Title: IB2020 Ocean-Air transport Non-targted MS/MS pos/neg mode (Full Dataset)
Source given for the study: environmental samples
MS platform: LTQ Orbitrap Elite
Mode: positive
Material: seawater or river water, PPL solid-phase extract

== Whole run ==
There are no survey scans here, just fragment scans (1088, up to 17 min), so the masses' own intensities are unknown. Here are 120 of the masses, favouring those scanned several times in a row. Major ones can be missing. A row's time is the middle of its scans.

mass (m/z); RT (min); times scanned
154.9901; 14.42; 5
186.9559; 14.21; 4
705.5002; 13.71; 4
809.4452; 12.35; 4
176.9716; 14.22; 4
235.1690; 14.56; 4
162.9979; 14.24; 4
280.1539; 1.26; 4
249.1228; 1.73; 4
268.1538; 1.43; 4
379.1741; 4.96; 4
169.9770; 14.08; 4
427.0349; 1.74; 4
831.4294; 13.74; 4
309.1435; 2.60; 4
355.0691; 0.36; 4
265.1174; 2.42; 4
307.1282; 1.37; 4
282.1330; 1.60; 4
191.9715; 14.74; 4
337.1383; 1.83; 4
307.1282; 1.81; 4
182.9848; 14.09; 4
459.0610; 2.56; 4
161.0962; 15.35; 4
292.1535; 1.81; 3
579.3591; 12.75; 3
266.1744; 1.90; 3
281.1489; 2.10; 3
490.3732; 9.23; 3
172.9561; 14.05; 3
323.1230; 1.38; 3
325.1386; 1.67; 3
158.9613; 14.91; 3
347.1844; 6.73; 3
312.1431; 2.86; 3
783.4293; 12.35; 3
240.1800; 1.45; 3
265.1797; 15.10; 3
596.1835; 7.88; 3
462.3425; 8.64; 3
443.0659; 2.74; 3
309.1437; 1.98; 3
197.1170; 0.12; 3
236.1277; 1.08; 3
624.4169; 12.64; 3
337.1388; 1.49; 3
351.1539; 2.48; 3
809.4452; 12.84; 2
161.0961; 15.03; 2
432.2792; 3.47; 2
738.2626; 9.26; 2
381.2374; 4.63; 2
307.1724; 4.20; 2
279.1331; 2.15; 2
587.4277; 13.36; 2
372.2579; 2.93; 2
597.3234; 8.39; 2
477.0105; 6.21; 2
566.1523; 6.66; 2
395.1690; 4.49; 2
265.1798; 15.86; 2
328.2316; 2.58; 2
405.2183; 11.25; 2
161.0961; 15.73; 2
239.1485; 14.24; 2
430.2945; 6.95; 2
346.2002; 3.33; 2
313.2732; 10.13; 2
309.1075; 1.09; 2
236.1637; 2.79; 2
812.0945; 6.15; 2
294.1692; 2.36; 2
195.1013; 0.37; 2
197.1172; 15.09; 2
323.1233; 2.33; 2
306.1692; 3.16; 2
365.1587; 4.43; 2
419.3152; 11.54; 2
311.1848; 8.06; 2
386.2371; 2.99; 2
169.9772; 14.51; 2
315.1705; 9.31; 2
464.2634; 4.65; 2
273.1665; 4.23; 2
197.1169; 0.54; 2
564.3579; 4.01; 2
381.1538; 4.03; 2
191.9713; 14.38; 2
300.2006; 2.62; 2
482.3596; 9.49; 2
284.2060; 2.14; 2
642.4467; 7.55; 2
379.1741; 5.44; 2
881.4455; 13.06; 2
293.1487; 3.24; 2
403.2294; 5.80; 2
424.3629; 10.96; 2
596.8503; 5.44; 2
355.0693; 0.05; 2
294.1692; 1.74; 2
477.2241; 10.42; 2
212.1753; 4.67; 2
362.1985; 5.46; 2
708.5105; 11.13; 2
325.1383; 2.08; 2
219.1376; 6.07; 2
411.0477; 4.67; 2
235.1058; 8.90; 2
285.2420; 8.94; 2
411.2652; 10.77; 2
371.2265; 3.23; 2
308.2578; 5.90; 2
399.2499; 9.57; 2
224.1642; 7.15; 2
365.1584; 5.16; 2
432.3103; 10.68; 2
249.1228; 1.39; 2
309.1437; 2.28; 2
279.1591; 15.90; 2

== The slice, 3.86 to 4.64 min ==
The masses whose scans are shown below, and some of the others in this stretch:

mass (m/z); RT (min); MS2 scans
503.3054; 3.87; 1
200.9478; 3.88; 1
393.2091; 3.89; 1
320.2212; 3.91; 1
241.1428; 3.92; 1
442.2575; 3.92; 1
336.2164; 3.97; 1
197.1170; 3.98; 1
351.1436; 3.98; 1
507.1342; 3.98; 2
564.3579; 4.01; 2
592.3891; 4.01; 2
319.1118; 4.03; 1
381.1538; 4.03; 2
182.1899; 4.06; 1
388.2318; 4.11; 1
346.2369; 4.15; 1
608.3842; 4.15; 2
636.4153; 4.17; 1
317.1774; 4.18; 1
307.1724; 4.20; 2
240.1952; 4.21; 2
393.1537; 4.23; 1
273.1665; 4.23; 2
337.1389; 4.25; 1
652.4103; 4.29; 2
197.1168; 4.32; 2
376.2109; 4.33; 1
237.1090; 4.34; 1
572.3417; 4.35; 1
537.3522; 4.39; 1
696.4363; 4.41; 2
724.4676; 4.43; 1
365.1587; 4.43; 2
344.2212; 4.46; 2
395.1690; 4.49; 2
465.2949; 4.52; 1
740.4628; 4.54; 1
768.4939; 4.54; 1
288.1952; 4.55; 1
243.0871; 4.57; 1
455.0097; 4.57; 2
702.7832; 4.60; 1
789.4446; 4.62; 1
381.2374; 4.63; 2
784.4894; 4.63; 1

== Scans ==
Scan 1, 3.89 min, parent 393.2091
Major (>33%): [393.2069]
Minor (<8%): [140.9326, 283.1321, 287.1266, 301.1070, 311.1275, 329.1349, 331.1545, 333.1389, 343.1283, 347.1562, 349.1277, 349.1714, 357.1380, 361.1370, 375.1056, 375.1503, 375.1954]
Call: Probably not a sample metabolite as such: calcium adduct ion, CaC16H37N2O4S+.

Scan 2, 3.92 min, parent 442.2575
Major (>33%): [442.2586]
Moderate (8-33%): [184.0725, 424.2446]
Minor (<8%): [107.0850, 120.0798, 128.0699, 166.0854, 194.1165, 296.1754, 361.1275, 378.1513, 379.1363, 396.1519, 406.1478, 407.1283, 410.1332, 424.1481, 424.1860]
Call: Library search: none. Formula candidates: C26H36NO5+ 0.90. Assuming C26H36NO5+: fragment formulas: 424.2446 C26H34NO4+, 194.1165 C11H16NO2+, 166.0854 C9H12NO2+, 128.0699 C6H10NO2+, 120.0798 C8H10N+, 107.0850 C8H11+. Mass differences fit H2O to 424.2446.

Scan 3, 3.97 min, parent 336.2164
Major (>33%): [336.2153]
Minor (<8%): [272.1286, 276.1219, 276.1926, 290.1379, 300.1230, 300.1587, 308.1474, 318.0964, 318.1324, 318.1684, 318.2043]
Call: Probably not a sample metabolite as such: calcium adduct ion, CaC13H34N3O4+.

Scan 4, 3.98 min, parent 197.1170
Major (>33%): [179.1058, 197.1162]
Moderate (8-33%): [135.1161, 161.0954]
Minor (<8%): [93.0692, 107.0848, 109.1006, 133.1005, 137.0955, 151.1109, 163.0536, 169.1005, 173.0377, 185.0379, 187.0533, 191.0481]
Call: [M+H]+ of C11H16O3; a weak lead is Loliolide, CC1(C)CC(O)CC2(C)OC(=O)C=C12 or something close to it.
Fragment ions: 197.1162 C11H17O3+ precursor; 179.1058 C11H15O2+ (loss of H2O); 161.0954 C11H13O+ (loss of 2 H2O); 151.1109 C10H15O+ (loss of CH2O2); 135.1161 C10H15+ (loss of CH2O3); 133.1005 C10H13+ (loss of CH2O2 + H2O); 107.0848 C8H11+ (loss of C3H6O3)
Ranked candidates for C11H16O3 [M+H]+: 0.42 Loliolide, CC1(C)CC(O)CC2(C)OC(=O)C=C12; 0.58 other

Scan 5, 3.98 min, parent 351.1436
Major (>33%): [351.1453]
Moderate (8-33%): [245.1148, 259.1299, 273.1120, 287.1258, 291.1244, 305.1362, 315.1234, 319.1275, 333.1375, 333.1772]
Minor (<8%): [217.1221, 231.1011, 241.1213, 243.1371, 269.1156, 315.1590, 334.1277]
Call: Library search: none. Formula: undetermined. Mass differences fit CH2O2 to 305.1362, CH2O2 + H2O to 287.1258.

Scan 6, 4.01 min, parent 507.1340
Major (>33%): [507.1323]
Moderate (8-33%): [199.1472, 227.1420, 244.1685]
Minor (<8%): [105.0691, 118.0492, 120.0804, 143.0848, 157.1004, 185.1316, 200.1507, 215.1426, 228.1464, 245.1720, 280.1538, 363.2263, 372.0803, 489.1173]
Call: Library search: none. Formula: undetermined. Small ions: 157.1004 C12H13+, 143.0848 C11H11+, 118.0492 C4H8NO3+.

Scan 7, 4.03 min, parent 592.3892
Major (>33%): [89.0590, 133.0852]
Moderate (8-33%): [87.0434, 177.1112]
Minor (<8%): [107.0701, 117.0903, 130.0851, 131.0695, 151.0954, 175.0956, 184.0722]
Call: Likely formula C26H54O13 ([M+NH4]+, ion C26H58NO13+).
Fragment ions: 177.1112 C8H17O4+; 133.0852 C6H13O3+; 131.0695 C6H11O3+; 107.0701 C4H11O3+; 89.0590 C4H9O2+; 87.0434 C4H7O2+
Ranked candidates for C26H54O13 [M+NH4]+: 0.43 CCOCCOCCOCCOCCOCCOCCOCCOCCOCCOCCOCCOCCO; 0.05 OCCOCCOCCOCCOCCOCCCCOCCOCCOCCOCCOCCOCCO; 0.52 other

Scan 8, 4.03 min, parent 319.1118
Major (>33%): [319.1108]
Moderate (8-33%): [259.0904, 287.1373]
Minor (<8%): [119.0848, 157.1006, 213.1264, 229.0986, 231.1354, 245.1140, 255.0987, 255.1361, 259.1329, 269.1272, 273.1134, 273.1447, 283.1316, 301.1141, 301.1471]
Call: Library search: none. Formula: undetermined. Mass differences fit C2H4O2 to 259.0904. Small ions: 157.1006 C12H13+, 119.0848 C9H11+.

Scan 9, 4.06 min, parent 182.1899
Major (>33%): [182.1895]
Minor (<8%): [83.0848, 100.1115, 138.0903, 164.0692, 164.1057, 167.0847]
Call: Tentative composition C12H24N+.

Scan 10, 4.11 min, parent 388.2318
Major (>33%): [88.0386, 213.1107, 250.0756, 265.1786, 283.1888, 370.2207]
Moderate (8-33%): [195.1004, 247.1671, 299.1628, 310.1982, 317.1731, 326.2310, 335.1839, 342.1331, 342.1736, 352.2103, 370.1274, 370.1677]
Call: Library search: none. Formula: undetermined. Mass differences fit H2O to 370.2207, 2 H2O to 352.2103. Small ions: 88.0386 C3H6NO2+.

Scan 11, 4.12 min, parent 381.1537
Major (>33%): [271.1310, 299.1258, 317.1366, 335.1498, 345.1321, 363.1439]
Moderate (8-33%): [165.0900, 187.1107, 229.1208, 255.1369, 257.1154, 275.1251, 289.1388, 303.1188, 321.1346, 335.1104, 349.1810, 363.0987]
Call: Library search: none. Formula: undetermined. Mass differences fit 2 H2O to 345.1321, C2H6O to 335.1104, CH2O2 + H2O to 317.1366.

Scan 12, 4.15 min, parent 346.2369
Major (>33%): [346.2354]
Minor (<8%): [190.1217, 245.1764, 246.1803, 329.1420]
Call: Tentative composition C21H32NO3+.
Fragment ions: 346.2354 C21H32NO3+ precursor; 245.1764 C16H23NO+•; 190.1217 C12H16NO+

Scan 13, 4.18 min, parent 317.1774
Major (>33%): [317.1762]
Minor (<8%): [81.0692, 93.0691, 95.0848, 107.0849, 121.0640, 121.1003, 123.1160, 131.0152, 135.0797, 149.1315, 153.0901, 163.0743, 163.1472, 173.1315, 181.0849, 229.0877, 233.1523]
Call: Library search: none. Formula candidates: C16H29O4S+ 0.65. The first would be C16H28O4S as [M+H]+. Assuming C16H29O4S+: assigned product ions: 233.1523 C15H21O2+, 229.0877 C11H17O3S+, 181.0849 C10H13O3+, 173.1315 C13H17+, 163.1472 C12H19+, 163.0743 C10H11O2+, 153.0901 C9H13O2+, 149.1315 C11H17+, 135.0797 C9H11O+, 131.0152 C5H7O2S+, 123.1160 C9H15+, 121.1003 C9H13+, 121.0640 C8H9O+, 107.0849 C8H11+, 95.0848 C7H11+, 93.0691 C7H9+, 81.0692 C6H9+.

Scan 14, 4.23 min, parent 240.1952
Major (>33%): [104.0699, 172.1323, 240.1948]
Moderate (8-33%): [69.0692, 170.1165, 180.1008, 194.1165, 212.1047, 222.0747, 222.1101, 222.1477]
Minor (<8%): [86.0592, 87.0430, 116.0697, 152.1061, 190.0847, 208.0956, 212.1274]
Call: Likely formula C14H25NO2 ([M+H]+, ion C14H26NO2+).
Fragment ions: 240.1948 C14H26NO2+ precursor; 172.1323 C9H18NO2+ (loss of C5H8); 170.1165 C9H16NO2+ (loss of C5H10); 152.1061 C9H14NO+ (loss of C5H12O); 116.0697 C5H10NO2+; 104.0699 C4H10NO2+; 87.0430 C4H7O2+; 86.0592 C4H8NO+; 69.0692 C5H9+
Ranked candidates for C14H25NO2 [M+H]+: 0.11 CC(C)=CCN(CC=C(C)C)CCCC(=O)O (in silico); 0.89 other

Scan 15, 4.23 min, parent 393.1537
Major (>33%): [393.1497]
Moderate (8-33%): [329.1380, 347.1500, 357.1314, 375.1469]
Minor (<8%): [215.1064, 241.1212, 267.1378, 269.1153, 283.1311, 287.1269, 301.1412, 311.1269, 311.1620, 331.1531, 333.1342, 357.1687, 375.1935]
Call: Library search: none. Formula: undetermined. Mass differences fit 2 H2O to 357.1314.

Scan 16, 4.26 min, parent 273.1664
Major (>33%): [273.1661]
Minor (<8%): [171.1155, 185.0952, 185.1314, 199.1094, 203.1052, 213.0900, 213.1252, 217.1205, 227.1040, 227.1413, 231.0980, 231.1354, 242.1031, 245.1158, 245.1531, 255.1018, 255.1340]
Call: Tentative composition C12H26NaO5+. This ion alone may not settle the call.

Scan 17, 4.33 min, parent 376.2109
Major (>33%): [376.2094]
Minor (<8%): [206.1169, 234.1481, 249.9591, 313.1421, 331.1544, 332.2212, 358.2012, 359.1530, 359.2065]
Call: Likely formula C21H29NO5 ([M+H]+, ion C21H30NO5+).
Fragment ions: 376.2094 C21H30NO5+ precursor; 332.2212 C20H30NO3+ (loss of CO2); 313.1421 C19H21O4+; 234.1481 C14H20NO2+; 206.1169 C12H16NO2+
Ranked candidates for C21H29NO5 [M+H]+: 0.46 CCC1C2C(CCCN3C(C4CCC(=O)O4)CCC23)OC12C=C(C)C(=O)O2; 0.54 other

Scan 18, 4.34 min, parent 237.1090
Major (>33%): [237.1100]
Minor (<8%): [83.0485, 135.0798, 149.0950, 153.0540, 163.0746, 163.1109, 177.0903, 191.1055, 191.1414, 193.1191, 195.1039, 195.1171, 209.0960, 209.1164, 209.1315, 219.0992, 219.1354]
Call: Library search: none. Formula: undetermined. Mass differences fit CO2 to 193.1191. Small ions: 83.0485 C5H7O+.

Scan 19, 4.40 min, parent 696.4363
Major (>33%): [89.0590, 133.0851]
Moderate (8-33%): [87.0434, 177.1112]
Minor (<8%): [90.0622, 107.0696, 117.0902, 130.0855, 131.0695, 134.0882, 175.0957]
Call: [M+NH4]+ of C30H62O16, probably HO-PEG15-OH, OCCOCCOCCOCCOCCOCCOCCOCCOCCOCCOCCOCCOCCOCCOCCO. Class: Organooxygen compounds.
Fragment ions: 177.1112 C8H17O4+ from *CCOCCOCCOCCO; 133.0851 C6H13O3+ from *CCOCCOCCO; 131.0695 C6H11O3+; 107.0696 C4H11O3+ from *OCCOCCO; 89.0590 C4H9O2+ from *CCOCCO; 87.0434 C4H7O2+
Ranked candidates for C30H62O16 [M+NH4]+: 0.89 HO-PEG15-OH, OCCOCCOCCOCCOCCOCCOCCOCCOCCOCCOCCOCCOCCOCCOCCO; 0.11 other

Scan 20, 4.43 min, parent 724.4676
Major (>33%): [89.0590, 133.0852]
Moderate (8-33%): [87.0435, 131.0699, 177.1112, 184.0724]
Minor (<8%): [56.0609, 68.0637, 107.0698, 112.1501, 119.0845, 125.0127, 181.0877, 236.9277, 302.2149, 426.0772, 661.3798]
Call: Tentative composition C32H70NO16+.
Fragment ions: 177.1112 C8H17O4+; 133.0852 C6H13O3+; 131.0699 C6H11O3+; 107.0698 C4H11O3+; 89.0590 C4H9O2+; 87.0435 C4H7O2+
Ranked candidates for C32H66O16 [M+NH4]+: 0.11 OCCOCCOCCOCCOCCOCCOCCOCCCCOCCOCCOCCOCCOCCOCCOCCO (in silico); 0.04 CCOCCOCCOCCOCCOCCOCCOCCOCCOCCOCCOCCOCCOCCOCCOCCO; 0.85 other

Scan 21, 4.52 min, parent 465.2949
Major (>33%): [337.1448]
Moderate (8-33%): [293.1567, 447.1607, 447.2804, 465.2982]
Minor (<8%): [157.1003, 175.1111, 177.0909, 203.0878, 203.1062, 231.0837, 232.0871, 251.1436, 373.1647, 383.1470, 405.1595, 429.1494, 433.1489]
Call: Composition C25H41N2O6+; not identified further. This scan alone may not settle the call.

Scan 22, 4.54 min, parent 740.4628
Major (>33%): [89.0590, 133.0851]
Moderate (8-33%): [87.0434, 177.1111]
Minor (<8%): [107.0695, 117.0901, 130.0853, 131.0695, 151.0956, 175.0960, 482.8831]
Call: [M+NH4]+ of C32H66O17, probably HO-PEG16-OH, OCCOCCOCCOCCOCCOCCOCCOCCOCCOCCOCCOCCOCCOCCOCCOCCO. Class: Organooxygen compounds.
Fragment ions: 177.1111 C8H17O4+ from *CCOCCOCCOCCO; 133.0851 C6H13O3+ from *CCOCCOCCO; 131.0695 C6H11O3+; 107.0695 C4H11O3+ from *OCCOCCO; 89.0590 C4H9O2+ from *CCOCCO; 87.0434 C4H7O2+
Ranked candidates for C32H66O17 [M+NH4]+: 0.84 HO-PEG16-OH, OCCOCCOCCOCCOCCOCCOCCOCCOCCOCCOCCOCCOCCOCCOCCOCCO; 0.16 other

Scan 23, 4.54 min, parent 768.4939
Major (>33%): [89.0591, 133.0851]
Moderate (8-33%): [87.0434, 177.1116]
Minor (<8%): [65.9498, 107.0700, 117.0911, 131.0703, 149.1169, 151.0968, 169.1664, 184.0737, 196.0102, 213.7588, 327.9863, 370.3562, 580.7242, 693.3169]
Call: Likely formula C34H70O17 ([M+NH4]+, ion C34H74NO17+). Class: Organooxygen compounds.
Fragment ions: 177.1116 C8H17O4+; 133.0851 C6H13O3+; 131.0703 C6H11O3+; 107.0700 C4H11O3+; 89.0591 C4H9O2+; 87.0434 C4H7O2+
Ranked candidates for C34H70O17 [M+NH4]+: 0.07 CCC(CO)(COCCOCCOCCOCCOCCOCCOCCO)COCCOCCOCCOCCOCCOCCOCCO (in silico); 0.04 CCC(COCCOCCOCCOCCO)(COCCOCCOCCOCCOCCO)COCCOCCOCCOCCOCCO (in silico); 0.89 other

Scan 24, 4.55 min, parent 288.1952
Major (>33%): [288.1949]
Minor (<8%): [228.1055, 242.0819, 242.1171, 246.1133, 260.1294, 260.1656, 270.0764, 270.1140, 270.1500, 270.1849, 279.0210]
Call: Tentative composition C18H26NO2+.

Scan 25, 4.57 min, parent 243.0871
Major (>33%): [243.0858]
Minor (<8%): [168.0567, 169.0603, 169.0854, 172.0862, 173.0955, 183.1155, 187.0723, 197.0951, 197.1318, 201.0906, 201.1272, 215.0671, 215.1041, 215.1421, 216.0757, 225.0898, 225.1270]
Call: Composition C12H11N4O2+; not identified further. This scan alone may not settle the call.

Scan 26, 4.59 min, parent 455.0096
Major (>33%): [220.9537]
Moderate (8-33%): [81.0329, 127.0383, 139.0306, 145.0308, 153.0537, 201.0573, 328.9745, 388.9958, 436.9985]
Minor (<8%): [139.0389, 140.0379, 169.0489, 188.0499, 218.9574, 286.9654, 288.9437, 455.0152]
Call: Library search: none. Formula: undetermined. Small ions: 169.0489 C8H9O4+, 153.0537 C8H9O3+, 127.0383 C6H7O3+, 81.0329 C5H5O+.

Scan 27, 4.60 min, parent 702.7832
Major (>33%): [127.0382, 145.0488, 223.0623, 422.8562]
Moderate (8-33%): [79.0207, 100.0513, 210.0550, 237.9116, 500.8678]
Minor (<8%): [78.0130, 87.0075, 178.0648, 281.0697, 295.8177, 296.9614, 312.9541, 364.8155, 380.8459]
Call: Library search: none. Formula: undetermined. Small ions: 145.0488 C6H9O4+, 127.0382 C6H7O3+.

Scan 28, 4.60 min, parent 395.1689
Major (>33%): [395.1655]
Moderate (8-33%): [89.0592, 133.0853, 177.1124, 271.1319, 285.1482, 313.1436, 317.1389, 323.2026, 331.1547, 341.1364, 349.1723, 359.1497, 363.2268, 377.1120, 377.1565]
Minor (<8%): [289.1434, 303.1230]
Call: Composition C20H27O8+; not identified further. This scan alone may not settle the call.

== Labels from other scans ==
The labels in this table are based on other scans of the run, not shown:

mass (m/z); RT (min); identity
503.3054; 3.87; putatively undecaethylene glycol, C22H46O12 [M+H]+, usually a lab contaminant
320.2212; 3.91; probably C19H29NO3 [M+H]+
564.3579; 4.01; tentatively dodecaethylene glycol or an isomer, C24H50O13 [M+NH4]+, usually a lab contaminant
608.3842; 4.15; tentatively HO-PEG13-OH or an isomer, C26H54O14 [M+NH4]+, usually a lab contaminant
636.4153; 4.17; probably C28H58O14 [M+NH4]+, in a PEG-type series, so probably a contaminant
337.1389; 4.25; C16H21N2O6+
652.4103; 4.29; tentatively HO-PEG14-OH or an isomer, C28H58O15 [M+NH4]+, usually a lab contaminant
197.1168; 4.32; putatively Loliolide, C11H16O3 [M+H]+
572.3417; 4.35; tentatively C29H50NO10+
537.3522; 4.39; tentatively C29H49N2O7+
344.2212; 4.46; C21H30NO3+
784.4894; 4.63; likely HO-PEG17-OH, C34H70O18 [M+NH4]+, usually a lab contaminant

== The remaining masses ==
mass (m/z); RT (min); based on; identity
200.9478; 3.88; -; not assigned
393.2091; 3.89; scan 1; probably a calcium adduct ion
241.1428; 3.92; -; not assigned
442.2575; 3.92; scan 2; not assigned
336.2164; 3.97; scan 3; probably a calcium adduct ion
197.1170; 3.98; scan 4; tentatively Loliolide or an isomer, C11H16O3 [M+H]+
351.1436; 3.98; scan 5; not assigned
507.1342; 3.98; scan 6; not assigned
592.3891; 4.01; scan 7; probably C26H54O13 [M+NH4]+, in a PEG-type series, so probably a contaminant
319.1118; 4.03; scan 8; not assigned
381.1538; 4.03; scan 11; not assigned
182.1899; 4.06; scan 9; tentatively C12H24N+
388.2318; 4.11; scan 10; not assigned
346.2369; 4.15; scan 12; tentatively C21H32NO3+
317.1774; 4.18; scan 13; not assigned
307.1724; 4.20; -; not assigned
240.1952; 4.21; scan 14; probably C14H25NO2 [M+H]+
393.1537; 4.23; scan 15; not assigned
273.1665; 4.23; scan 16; tentatively C12H26NaO5+
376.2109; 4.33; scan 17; probably C21H29NO5 [M+H]+
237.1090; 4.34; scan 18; not assigned
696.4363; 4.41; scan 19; likely HO-PEG15-OH, C30H62O16 [M+NH4]+, usually a lab contaminant
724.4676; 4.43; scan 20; tentatively C32H70NO16+
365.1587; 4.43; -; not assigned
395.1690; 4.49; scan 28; probably C20H27O8+
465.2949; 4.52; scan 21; probably C25H41N2O6+
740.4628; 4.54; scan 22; likely HO-PEG16-OH, C32H66O17 [M+NH4]+, usually a lab contaminant
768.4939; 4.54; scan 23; probably C34H70O17 [M+NH4]+
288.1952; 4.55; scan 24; tentatively C18H26NO2+
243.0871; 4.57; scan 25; probably C12H11N4O2+
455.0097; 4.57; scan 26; not assigned
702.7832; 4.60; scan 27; not assigned
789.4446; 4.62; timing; probably [M+Na]+ of the molecule that gives 784.4894 (likely HO-PEG17-OH), usually a lab contaminant
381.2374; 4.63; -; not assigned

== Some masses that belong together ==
- At 4.63 min, 2 masses probably come from one molecule, likely HO-PEG17-OH (C34H70O18), usually a lab contaminant: 784.4894 [M+NH4]+ and 789.4446 [M+Na]+.